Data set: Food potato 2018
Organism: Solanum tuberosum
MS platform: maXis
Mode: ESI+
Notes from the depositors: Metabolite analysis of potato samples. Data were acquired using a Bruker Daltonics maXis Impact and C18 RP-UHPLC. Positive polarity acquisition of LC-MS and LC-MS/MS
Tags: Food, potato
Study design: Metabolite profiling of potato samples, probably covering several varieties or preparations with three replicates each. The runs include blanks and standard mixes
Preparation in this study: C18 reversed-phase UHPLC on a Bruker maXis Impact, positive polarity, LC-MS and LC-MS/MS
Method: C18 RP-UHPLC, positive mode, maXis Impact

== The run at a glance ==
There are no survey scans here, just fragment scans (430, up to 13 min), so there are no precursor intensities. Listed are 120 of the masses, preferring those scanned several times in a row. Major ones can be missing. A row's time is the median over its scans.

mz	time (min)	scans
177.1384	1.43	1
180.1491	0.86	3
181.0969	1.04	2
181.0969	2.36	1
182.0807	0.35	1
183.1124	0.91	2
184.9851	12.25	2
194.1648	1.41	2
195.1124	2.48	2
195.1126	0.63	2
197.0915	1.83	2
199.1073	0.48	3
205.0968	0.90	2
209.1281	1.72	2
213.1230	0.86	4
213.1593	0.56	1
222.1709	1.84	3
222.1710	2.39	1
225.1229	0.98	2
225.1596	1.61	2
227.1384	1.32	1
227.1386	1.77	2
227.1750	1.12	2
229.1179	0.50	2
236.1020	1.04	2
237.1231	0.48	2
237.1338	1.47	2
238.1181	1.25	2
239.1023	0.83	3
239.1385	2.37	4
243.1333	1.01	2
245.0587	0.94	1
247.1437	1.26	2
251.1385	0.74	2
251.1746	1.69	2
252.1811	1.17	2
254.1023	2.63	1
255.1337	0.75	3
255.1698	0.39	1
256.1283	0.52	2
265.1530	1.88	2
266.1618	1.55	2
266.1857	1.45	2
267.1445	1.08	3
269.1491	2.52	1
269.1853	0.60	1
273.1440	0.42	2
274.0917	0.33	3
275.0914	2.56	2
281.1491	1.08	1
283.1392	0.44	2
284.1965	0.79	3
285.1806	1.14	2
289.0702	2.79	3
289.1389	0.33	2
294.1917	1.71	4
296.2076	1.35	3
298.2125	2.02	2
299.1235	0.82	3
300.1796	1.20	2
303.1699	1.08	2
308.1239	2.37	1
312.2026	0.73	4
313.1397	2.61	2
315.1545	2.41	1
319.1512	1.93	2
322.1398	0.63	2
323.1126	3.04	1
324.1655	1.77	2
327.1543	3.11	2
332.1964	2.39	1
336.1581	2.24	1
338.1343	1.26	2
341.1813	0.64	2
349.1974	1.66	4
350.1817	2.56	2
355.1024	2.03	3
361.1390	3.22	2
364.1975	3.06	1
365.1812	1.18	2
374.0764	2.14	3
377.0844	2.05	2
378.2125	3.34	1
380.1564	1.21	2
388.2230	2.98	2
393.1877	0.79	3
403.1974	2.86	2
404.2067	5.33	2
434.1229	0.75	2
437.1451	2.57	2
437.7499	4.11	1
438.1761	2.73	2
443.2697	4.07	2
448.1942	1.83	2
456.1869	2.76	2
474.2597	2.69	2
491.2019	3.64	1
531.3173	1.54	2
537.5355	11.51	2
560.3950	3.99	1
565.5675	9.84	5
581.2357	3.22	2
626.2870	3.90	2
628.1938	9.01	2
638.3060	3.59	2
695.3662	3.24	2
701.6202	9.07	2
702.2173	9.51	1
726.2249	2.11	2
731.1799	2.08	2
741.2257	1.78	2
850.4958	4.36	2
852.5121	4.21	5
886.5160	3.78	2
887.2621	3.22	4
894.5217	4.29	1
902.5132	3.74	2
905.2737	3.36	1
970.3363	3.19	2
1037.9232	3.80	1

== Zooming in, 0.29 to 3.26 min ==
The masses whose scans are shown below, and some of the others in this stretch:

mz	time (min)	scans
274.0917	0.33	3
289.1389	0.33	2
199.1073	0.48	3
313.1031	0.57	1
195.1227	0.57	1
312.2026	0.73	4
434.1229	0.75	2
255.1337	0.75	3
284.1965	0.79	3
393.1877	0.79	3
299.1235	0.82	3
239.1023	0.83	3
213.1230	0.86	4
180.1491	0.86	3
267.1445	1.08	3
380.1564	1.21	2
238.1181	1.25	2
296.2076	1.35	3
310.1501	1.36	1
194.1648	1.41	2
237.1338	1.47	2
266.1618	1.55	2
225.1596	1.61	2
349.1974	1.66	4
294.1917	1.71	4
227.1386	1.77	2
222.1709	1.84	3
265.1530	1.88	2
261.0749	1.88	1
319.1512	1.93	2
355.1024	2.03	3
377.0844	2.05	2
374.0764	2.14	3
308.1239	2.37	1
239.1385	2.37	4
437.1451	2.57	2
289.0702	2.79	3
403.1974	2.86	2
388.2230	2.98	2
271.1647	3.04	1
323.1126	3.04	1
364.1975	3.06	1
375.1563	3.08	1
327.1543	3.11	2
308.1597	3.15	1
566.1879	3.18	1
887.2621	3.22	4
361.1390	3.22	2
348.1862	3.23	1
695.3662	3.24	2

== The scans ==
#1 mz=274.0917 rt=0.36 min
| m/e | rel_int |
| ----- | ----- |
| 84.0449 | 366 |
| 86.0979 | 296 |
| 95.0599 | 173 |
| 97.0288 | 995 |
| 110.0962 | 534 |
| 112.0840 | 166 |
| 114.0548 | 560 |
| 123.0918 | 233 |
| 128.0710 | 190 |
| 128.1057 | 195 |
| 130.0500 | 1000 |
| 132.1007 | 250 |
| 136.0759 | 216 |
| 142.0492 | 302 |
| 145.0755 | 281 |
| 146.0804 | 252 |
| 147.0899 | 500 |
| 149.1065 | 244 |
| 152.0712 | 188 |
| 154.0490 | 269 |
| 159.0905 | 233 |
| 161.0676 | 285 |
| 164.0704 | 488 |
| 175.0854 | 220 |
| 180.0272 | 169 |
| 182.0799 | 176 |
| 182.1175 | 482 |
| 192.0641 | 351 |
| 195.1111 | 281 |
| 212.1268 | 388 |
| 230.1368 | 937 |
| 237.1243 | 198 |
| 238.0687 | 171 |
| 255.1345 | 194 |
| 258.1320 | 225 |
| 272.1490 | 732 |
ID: Tentative composition C11H16NO7+. Estimated probability 0.65.
Assigned peaks: m/z 238.0687 C11H12NO5+; m/z 192.0641 C10H10NO3+; m/z 182.0799 C9H12NO3+; m/z 180.0272 C8H6NO4+; m/z 164.0704 C9H10NO2+; m/z 154.0490 C7H8NO3+; m/z 152.0712 C8H10NO2+; m/z 146.0804 C6H12NO3+; m/z 142.0492 C6H8NO3+; m/z 136.0759 C8H10NO+; m/z 130.0500 C5H8NO3+; m/z 128.1057 C7H14NO+; m/z 128.0710 C6H10NO2+; m/z 114.0548 C5H8NO2+; m/z 110.0962 C7H12N+; m/z 97.0288 C5H5O2+; m/z 84.0449 C4H6NO+

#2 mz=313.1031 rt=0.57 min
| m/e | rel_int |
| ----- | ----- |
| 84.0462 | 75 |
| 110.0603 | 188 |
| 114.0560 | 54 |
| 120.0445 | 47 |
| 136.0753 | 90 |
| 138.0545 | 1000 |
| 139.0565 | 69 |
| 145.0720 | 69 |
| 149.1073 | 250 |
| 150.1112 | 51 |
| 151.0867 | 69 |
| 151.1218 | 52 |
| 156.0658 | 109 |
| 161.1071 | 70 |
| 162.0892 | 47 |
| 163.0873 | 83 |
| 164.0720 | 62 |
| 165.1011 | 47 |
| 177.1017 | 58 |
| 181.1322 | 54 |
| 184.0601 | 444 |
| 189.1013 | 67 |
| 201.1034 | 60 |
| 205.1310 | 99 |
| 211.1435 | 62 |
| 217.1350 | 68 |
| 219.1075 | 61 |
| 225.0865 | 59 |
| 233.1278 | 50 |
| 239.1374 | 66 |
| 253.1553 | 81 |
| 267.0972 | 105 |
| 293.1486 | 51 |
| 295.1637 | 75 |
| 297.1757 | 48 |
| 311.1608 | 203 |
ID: Losses from the precursor: CH2O2 to 267.0972, C5H7NO3 to 184.0601. Candidate ion formulas, none certain: C13H17N2O7+ 0.66. The first would be C13H16N2O7 as [M+H]+. Assuming C13H17N2O7+: peaks explained: 267.0972 C12H15N2O5+, 225.0865 C10H13N2O4+, 201.1034 C12H13N2O+, 189.1013 C11H13N2O+, 184.0601 C8H10NO4+, 181.1322 C10H17N2O+, 177.1017 C10H13N2O+, 165.1011 C9H13N2O+, 163.0873 C9H11N2O+, 161.1071 C10H13N2+, 156.0658 C7H10NO3+, 151.1218 C9H15N2+, 151.0867 C8H11N2O+, 149.1073 C9H13N2+, 138.0545 C7H8NO2+, 136.0753 C8H10NO+, 120.0445 C7H6NO+, 114.0560 C5H8NO2+, 110.0603 C6H8NO+. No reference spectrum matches.

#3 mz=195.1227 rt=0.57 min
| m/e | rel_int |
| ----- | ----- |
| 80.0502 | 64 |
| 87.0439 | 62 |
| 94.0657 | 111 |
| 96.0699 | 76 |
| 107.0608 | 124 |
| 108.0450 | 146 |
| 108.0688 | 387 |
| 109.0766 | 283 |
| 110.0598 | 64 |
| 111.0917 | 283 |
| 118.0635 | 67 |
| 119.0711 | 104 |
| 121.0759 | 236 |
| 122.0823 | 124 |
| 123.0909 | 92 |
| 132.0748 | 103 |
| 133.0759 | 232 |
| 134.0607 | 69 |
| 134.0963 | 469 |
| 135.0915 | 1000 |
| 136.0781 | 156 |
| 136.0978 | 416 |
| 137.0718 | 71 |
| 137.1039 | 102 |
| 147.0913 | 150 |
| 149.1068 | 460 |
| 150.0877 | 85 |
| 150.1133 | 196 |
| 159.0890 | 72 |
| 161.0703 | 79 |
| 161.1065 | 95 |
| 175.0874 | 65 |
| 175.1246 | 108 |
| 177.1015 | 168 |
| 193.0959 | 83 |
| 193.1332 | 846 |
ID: Small ions: 111.0917 C6H11N2+, 109.0766 C6H9N2+, 94.0657 C6H8N+. No formula scored well. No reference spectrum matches.

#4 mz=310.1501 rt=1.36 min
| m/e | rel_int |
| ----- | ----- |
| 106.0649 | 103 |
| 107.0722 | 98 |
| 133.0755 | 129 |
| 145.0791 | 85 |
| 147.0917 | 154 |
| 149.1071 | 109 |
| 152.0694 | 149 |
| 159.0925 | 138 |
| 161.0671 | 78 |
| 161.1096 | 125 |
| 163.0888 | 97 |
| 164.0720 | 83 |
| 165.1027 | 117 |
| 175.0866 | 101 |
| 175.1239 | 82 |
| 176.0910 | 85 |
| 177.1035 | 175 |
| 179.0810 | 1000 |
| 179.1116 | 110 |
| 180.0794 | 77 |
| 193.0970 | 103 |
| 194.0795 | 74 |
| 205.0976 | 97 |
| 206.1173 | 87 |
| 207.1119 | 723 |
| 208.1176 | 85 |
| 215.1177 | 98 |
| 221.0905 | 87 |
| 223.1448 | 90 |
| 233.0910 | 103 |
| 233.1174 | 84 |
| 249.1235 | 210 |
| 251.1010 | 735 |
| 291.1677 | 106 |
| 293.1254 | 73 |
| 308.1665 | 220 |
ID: Small ions: 106.0649 C7H8N+. No formula scored well. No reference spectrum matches.

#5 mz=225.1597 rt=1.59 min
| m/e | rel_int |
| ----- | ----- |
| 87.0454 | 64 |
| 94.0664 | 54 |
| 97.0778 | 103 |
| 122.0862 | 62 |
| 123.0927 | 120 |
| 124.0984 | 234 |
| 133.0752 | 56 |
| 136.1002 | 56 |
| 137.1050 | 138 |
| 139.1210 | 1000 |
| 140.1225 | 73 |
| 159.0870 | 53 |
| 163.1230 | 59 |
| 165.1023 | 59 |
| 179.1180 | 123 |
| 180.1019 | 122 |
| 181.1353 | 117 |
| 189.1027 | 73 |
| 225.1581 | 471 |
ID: Tentative composition C12H21N2O2+. A better scan would help confirm this. Some main peaks are unassigned, so the spectrum may be mixed.

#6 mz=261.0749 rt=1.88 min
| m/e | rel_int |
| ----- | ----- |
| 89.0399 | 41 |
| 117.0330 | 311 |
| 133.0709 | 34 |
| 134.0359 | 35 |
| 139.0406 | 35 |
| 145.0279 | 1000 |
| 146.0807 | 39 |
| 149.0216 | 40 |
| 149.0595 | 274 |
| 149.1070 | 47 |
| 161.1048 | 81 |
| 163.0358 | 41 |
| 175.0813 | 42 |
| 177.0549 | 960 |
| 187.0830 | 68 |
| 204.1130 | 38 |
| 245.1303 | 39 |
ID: Tentative composition C14H13O5+. Estimated probability 0.73.
Assigned peaks: m/z 177.0549 C10H9O3+; m/z 149.0595 C9H9O2+; m/z 145.0279 C9H5O2+; m/z 117.0330 C8H5O+; m/z 89.0399 C7H5+

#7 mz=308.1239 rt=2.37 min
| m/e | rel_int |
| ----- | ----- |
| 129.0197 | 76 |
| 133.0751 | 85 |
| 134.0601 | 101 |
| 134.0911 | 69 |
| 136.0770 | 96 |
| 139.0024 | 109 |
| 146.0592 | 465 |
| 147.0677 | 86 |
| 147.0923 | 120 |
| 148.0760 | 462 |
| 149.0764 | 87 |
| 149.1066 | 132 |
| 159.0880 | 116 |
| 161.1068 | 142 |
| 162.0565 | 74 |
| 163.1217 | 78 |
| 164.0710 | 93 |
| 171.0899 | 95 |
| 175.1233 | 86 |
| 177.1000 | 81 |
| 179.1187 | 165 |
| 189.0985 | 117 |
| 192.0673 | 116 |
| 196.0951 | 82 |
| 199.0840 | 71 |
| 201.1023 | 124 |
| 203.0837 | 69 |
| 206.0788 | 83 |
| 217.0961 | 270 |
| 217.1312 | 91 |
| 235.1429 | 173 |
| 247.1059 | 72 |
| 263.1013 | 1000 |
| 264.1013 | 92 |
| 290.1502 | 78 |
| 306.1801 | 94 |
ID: Losses from the precursor: CH3NO to 263.1013. Candidate ion formulas, none certain: C14H18N3O5+ 0.50. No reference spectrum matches.

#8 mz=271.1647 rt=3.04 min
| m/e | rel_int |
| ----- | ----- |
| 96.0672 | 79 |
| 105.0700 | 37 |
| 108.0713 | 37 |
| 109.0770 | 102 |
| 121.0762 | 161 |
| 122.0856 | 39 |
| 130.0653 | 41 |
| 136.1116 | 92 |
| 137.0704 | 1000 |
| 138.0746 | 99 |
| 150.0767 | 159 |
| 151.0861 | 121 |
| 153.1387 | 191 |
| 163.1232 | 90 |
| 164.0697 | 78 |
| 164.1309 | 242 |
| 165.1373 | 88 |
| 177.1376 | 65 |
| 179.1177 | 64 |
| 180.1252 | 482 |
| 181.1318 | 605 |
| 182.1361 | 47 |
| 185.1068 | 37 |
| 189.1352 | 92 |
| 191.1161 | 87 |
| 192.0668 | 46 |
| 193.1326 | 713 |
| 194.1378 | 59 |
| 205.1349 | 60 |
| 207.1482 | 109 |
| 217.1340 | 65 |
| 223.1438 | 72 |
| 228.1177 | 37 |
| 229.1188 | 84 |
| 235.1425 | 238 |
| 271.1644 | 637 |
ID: Losses from the precursor: 2 H2O to 235.1425, CH2O2 + H2O to 207.1482. Candidate ion formulas, none certain: C13H23N2O4+ 0.90. The first would be C13H22N2O4 as [M+H]+. Assuming C13H23N2O4+: assigned ions: 235.1425 C13H19N2O2+, 229.1188 C10H17N2O4+, 223.1438 C12H19N2O2+, 217.1340 C13H17N2O+, 207.1482 C12H19N2O+, 205.1349 C12H17N2O+, 193.1326 C11H17N2O+, 191.1161 C11H15N2O+, 181.1318 C10H17N2O+, 179.1177 C10H15N2O+, 177.1376 C11H17N2+, 165.1373 C10H17N2+, 163.1232 C10H15N2+, 153.1387 C9H17N2+, 151.0861 C8H11N2O+, 150.0767 C5H12NO4+, 137.0704 C7H9N2O+, 136.1116 C9H14N+, 130.0653 C9H8N+, 121.0762 C7H9N2+, 109.0770 C6H9N2+. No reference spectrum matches.

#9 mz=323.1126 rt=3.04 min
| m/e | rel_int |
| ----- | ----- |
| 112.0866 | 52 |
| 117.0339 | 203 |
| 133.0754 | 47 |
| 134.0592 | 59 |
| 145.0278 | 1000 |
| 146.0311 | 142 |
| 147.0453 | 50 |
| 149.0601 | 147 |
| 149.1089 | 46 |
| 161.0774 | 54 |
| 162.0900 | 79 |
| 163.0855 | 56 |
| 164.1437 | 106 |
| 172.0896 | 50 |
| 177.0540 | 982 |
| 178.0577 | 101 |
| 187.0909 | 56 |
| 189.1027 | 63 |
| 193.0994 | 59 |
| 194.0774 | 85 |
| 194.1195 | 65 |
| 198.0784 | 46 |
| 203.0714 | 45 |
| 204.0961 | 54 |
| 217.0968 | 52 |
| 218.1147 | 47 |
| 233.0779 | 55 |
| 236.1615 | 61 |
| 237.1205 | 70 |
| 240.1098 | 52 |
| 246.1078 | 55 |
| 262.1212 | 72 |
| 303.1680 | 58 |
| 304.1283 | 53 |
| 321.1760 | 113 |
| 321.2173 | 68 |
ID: Tentative composition C16H19O7+. A better scan would help confirm this. Estimated probability 0.72.
Assigned peaks: m/z 203.0714 C12H11O3+; m/z 193.0994 C15H13+; m/z 177.0540 C10H9O3+; m/z 149.0601 C9H9O2+; m/z 147.0453 C9H7O2+; m/z 145.0278 C9H5O2+; m/z 117.0339 C8H5O+

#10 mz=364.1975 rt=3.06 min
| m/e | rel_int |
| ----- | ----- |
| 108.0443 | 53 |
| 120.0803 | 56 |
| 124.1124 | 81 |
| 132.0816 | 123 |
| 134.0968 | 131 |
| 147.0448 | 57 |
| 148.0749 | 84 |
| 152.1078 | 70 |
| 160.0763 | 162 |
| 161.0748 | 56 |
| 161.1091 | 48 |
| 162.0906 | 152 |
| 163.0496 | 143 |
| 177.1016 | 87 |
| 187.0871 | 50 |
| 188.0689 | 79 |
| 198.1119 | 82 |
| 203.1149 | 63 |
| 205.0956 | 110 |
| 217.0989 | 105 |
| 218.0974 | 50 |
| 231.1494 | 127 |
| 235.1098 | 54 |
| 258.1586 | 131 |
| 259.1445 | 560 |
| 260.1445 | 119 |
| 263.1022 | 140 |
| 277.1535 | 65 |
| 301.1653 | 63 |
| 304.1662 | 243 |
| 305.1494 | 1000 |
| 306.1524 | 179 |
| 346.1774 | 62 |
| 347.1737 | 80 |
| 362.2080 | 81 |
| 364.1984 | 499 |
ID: Likely formula C17H25N5O4 ([M+H]+, ion C17H26N5O4+). Estimated probability 0.87.
Assigned peaks: m/z 364.1984 C17H26N5O4+ precursor; m/z 347.1737 C17H23N4O4+; m/z 305.1494 C16H21N2O4+; m/z 304.1662 C16H22N3O3+; m/z 301.1653 C16H21N4O2+; m/z 277.1535 C15H21N2O3+; m/z 263.1022 C13H15N2O4+; m/z 259.1445 C15H19N2O2+; m/z 258.1586 C15H20N3O+; m/z 231.1494 C14H19N2O+; m/z 205.0956 C11H13N2O2+; m/z 198.1119 C10H16NO3+; m/z 187.0871 C11H11N2O+; m/z 177.1016 C10H13N2O+; m/z 163.0496 C8H7N2O2+; m/z 162.0906 C10H12NO+; m/z 160.0763 C10H10NO+; m/z 152.1078 C9H14NO+; m/z 148.0749 C9H10NO+; m/z 147.0448 C9H7O2+; m/z 134.0968 C9H12N+; m/z 132.0816 C9H10N+; m/z 124.1124 C8H14N+; m/z 120.0803 C8H10N+; m/z 108.0443 C6H6NO+

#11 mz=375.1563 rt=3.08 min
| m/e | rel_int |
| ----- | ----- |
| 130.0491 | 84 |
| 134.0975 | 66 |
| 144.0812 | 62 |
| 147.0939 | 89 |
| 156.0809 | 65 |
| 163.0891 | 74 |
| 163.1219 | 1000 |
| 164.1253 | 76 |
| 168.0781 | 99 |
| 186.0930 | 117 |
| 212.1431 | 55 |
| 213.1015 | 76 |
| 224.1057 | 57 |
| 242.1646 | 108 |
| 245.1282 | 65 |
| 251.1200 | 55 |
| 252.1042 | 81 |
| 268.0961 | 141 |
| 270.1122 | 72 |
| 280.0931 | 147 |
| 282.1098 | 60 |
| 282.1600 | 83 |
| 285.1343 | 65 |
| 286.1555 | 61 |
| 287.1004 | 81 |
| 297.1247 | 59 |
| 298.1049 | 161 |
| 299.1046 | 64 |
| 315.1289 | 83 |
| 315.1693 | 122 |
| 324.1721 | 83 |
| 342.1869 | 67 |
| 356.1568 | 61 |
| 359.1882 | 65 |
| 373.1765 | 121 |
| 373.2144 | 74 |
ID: Small ions: 156.0809 C11H10N+, 144.0812 C10H10N+. No formula scored well. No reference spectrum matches.

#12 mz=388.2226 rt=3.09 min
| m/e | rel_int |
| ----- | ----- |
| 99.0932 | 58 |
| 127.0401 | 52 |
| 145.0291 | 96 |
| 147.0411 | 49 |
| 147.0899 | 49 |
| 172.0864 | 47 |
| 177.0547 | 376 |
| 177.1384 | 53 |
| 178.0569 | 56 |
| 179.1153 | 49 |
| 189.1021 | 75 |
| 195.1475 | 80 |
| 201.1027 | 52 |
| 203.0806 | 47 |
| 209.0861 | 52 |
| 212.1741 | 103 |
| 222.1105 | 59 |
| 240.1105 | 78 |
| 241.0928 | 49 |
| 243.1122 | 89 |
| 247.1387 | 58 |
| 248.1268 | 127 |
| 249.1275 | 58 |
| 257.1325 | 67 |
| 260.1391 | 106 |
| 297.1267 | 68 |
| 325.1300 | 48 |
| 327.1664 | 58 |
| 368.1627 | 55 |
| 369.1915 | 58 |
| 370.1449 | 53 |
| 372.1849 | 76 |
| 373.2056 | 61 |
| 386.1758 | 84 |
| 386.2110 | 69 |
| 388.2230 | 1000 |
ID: Candidate ion formulas, none certain: C21H30N3O4+ 0.12. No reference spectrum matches.

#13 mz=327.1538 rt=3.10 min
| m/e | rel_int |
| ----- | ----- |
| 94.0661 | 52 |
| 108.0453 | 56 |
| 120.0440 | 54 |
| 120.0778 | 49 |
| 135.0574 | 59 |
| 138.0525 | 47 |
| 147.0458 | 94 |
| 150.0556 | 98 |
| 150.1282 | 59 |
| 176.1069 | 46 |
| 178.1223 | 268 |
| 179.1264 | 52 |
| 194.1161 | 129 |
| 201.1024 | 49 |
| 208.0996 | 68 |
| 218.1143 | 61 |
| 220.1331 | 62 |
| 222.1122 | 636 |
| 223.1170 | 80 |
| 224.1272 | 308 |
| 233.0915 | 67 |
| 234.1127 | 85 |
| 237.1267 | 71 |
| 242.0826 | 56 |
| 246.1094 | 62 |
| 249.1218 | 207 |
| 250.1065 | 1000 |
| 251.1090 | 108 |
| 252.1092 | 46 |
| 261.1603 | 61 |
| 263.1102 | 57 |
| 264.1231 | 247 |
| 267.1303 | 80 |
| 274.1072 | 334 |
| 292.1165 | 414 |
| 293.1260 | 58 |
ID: Tentative composition C15H23N2O6+. Estimated probability 0.52.
Assigned peaks: m/z 292.1165 C15H18NO5+; m/z 274.1072 C15H16NO4+; m/z 264.1231 C14H18NO4+; m/z 250.1065 C13H16NO4+; m/z 249.1218 C13H17N2O3+; m/z 242.0826 C14H12NO3+; m/z 234.1127 C13H16NO3+; m/z 233.0915 C12H13N2O3+; m/z 224.1272 C12H18NO3+; m/z 222.1122 C12H16NO3+; m/z 220.1331 C13H18NO2+; m/z 201.1024 C12H13N2O+; m/z 194.1161 C11H16NO2+; m/z 178.1223 C11H16NO+; m/z 176.1069 C11H14NO+; m/z 150.1282 C10H16N+; m/z 150.0556 C8H8NO2+; m/z 120.0440 C7H6NO+; m/z 108.0453 C6H6NO+; m/z 94.0661 C6H8N+

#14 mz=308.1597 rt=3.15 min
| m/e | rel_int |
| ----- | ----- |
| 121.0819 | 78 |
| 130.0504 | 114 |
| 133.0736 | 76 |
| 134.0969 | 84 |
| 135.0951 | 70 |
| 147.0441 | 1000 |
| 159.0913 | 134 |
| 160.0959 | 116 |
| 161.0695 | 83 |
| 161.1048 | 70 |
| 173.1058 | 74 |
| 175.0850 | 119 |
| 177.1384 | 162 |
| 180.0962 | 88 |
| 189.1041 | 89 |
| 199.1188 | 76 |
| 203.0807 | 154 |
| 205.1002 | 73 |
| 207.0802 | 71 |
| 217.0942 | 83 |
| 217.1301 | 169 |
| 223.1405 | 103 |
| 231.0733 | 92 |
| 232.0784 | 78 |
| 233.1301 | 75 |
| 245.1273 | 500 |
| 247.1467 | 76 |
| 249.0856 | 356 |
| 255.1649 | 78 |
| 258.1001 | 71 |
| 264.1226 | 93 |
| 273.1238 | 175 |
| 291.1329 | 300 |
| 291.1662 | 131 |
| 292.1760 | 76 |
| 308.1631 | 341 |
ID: Tentative composition C15H22N3O4+. Estimated probability 0.57.
Assigned peaks: m/z 308.1631 C15H22N3O4+ precursor; m/z 291.1329 C15H19N2O4+; m/z 273.1238 C15H17N2O3+; m/z 264.1226 C14H18NO4+; m/z 249.0856 C12H13N2O4+; m/z 245.1273 C14H17N2O2+; m/z 233.1301 C13H17N2O2+; m/z 203.0807 C11H11N2O2+; m/z 180.0962 C5H14N3O4+; m/z 177.1384 C11H17N2+; m/z 175.0850 C10H11N2O+; m/z 173.1058 C11H13N2+; m/z 161.0695 C9H9N2O+; m/z 160.0959 C7H14NO3+; m/z 159.0913 C10H11N2+; m/z 147.0441 C9H7O2+; m/z 134.0969 C9H12N+; m/z 130.0504 C5H8NO3+

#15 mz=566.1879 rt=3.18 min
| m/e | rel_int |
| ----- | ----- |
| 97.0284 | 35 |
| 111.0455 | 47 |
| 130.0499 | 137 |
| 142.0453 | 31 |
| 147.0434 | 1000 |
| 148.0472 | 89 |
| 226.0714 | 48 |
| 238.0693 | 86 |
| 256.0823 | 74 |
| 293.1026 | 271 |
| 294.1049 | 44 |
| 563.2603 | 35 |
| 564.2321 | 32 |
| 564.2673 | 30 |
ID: Tentative composition C26H32NO13+. Estimated probability 0.51.
Assigned peaks: m/z 293.1026 C15H17O6+; m/z 256.0823 C11H14NO6+; m/z 238.0693 C11H12NO5+; m/z 226.0714 C10H12NO5+; m/z 147.0434 C9H7O2+; m/z 130.0499 C5H8NO3+

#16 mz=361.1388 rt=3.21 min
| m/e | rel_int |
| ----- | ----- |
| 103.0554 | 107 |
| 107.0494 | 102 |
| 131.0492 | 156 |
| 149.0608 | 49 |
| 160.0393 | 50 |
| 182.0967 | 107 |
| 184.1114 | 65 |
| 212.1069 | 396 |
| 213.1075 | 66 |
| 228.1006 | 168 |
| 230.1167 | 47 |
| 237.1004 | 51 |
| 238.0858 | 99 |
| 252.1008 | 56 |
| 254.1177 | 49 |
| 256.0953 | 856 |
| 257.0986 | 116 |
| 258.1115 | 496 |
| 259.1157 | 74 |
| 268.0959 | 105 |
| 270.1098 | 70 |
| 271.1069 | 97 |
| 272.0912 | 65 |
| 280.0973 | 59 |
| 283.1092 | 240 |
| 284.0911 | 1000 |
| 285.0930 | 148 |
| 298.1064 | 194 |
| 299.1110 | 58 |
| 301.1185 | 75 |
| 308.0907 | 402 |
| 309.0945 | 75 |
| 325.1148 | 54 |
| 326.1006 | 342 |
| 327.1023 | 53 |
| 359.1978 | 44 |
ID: Likely formula C18H20N2O6 ([M+H]+, ion C18H21N2O6+). Estimated probability 0.87.
Assigned peaks: m/z 326.1006 C18H16NO5+; m/z 325.1148 C18H17N2O4+; m/z 308.0907 C18H14NO4+; m/z 301.1185 C16H17N2O4+; m/z 298.1064 C17H16NO4+; m/z 284.0911 C16H14NO4+; m/z 283.1092 C16H15N2O3+; m/z 280.0973 C17H14NO3+; m/z 272.0912 C15H14NO4+; m/z 271.1069 C15H15N2O3+; m/z 268.0959 C16H14NO3+; m/z 258.1115 C15H16NO3+; m/z 256.0953 C15H14NO3+; m/z 254.1177 C16H16NO2+; m/z 252.1008 C16H14NO2+; m/z 238.0858 C15H12NO2+; m/z 237.1004 C15H13N2O+; m/z 230.1167 C14H16NO2+; m/z 228.1006 C14H14NO2+; m/z 212.1069 C14H14NO+; m/z 184.1114 C13H14N+; m/z 182.0967 C13H12N+; m/z 160.0393 C9H6NO2+; m/z 149.0608 C9H9O2+; m/z 131.0492 C9H7O+; m/z 107.0494 C7H7O+; m/z 103.0554 C8H7+

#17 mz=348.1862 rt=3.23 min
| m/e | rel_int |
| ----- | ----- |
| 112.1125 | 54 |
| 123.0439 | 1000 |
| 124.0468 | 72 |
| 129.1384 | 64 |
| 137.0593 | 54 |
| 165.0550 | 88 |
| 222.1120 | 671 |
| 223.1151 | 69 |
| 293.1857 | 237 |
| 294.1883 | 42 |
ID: Small ions: 129.1384 C7H17N2+, 112.1125 C7H14N+. No formula scored well. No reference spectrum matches.

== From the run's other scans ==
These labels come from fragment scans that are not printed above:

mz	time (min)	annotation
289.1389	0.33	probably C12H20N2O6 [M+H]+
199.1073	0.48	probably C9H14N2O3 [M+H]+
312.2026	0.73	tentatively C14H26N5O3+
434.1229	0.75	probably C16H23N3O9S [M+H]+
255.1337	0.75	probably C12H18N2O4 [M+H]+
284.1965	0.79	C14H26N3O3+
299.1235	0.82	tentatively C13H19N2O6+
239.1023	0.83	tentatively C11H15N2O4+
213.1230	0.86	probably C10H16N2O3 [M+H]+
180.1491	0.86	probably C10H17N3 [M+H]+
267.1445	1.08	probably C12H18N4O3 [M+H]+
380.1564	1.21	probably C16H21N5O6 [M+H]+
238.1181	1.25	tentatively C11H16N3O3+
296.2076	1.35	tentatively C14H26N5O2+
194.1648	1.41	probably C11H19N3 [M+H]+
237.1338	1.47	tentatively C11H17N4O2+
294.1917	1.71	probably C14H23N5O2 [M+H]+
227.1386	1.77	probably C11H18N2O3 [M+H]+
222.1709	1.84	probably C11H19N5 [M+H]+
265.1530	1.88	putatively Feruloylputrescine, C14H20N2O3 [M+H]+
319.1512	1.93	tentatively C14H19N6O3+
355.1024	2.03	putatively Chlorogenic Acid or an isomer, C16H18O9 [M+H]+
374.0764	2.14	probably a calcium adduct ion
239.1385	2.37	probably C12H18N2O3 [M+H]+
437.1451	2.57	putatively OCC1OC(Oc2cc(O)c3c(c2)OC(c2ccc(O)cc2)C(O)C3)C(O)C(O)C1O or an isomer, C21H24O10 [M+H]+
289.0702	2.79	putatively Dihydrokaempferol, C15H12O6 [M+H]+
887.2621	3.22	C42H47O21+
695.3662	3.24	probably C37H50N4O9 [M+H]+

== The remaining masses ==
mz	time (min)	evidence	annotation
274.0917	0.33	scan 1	tentatively C11H16NO7+
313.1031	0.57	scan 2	unlabelled
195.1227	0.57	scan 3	unlabelled
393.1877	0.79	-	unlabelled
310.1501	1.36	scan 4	unlabelled
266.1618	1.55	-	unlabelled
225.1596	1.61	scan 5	tentatively C12H21N2O2+ (the spectrum may be mixed)
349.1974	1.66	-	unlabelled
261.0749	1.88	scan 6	tentatively C14H13O5+
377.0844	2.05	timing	probably [M+Na]+ of the molecule that gives 355.1024 (putatively Chlorogenic Acid or an isomer)
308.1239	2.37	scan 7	unlabelled
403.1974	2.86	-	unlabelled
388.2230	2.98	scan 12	unlabelled
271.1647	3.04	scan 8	unlabelled
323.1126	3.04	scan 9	tentatively C16H19O7+
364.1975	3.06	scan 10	probably C17H25N5O4 [M+H]+
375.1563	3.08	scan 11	unlabelled
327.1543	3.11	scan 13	tentatively C15H23N2O6+
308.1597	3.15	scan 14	tentatively C15H22N3O4+
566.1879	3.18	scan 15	tentatively C26H32NO13+
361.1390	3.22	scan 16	probably C18H20N2O6 [M+H]+
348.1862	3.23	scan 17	unlabelled

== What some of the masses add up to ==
- At 2.03 min, 2 masses probably come from one molecule, putatively Chlorogenic Acid or an isomer (C16H18O9): 355.1024 [M+H]+ and 377.0844 [M+Na]+.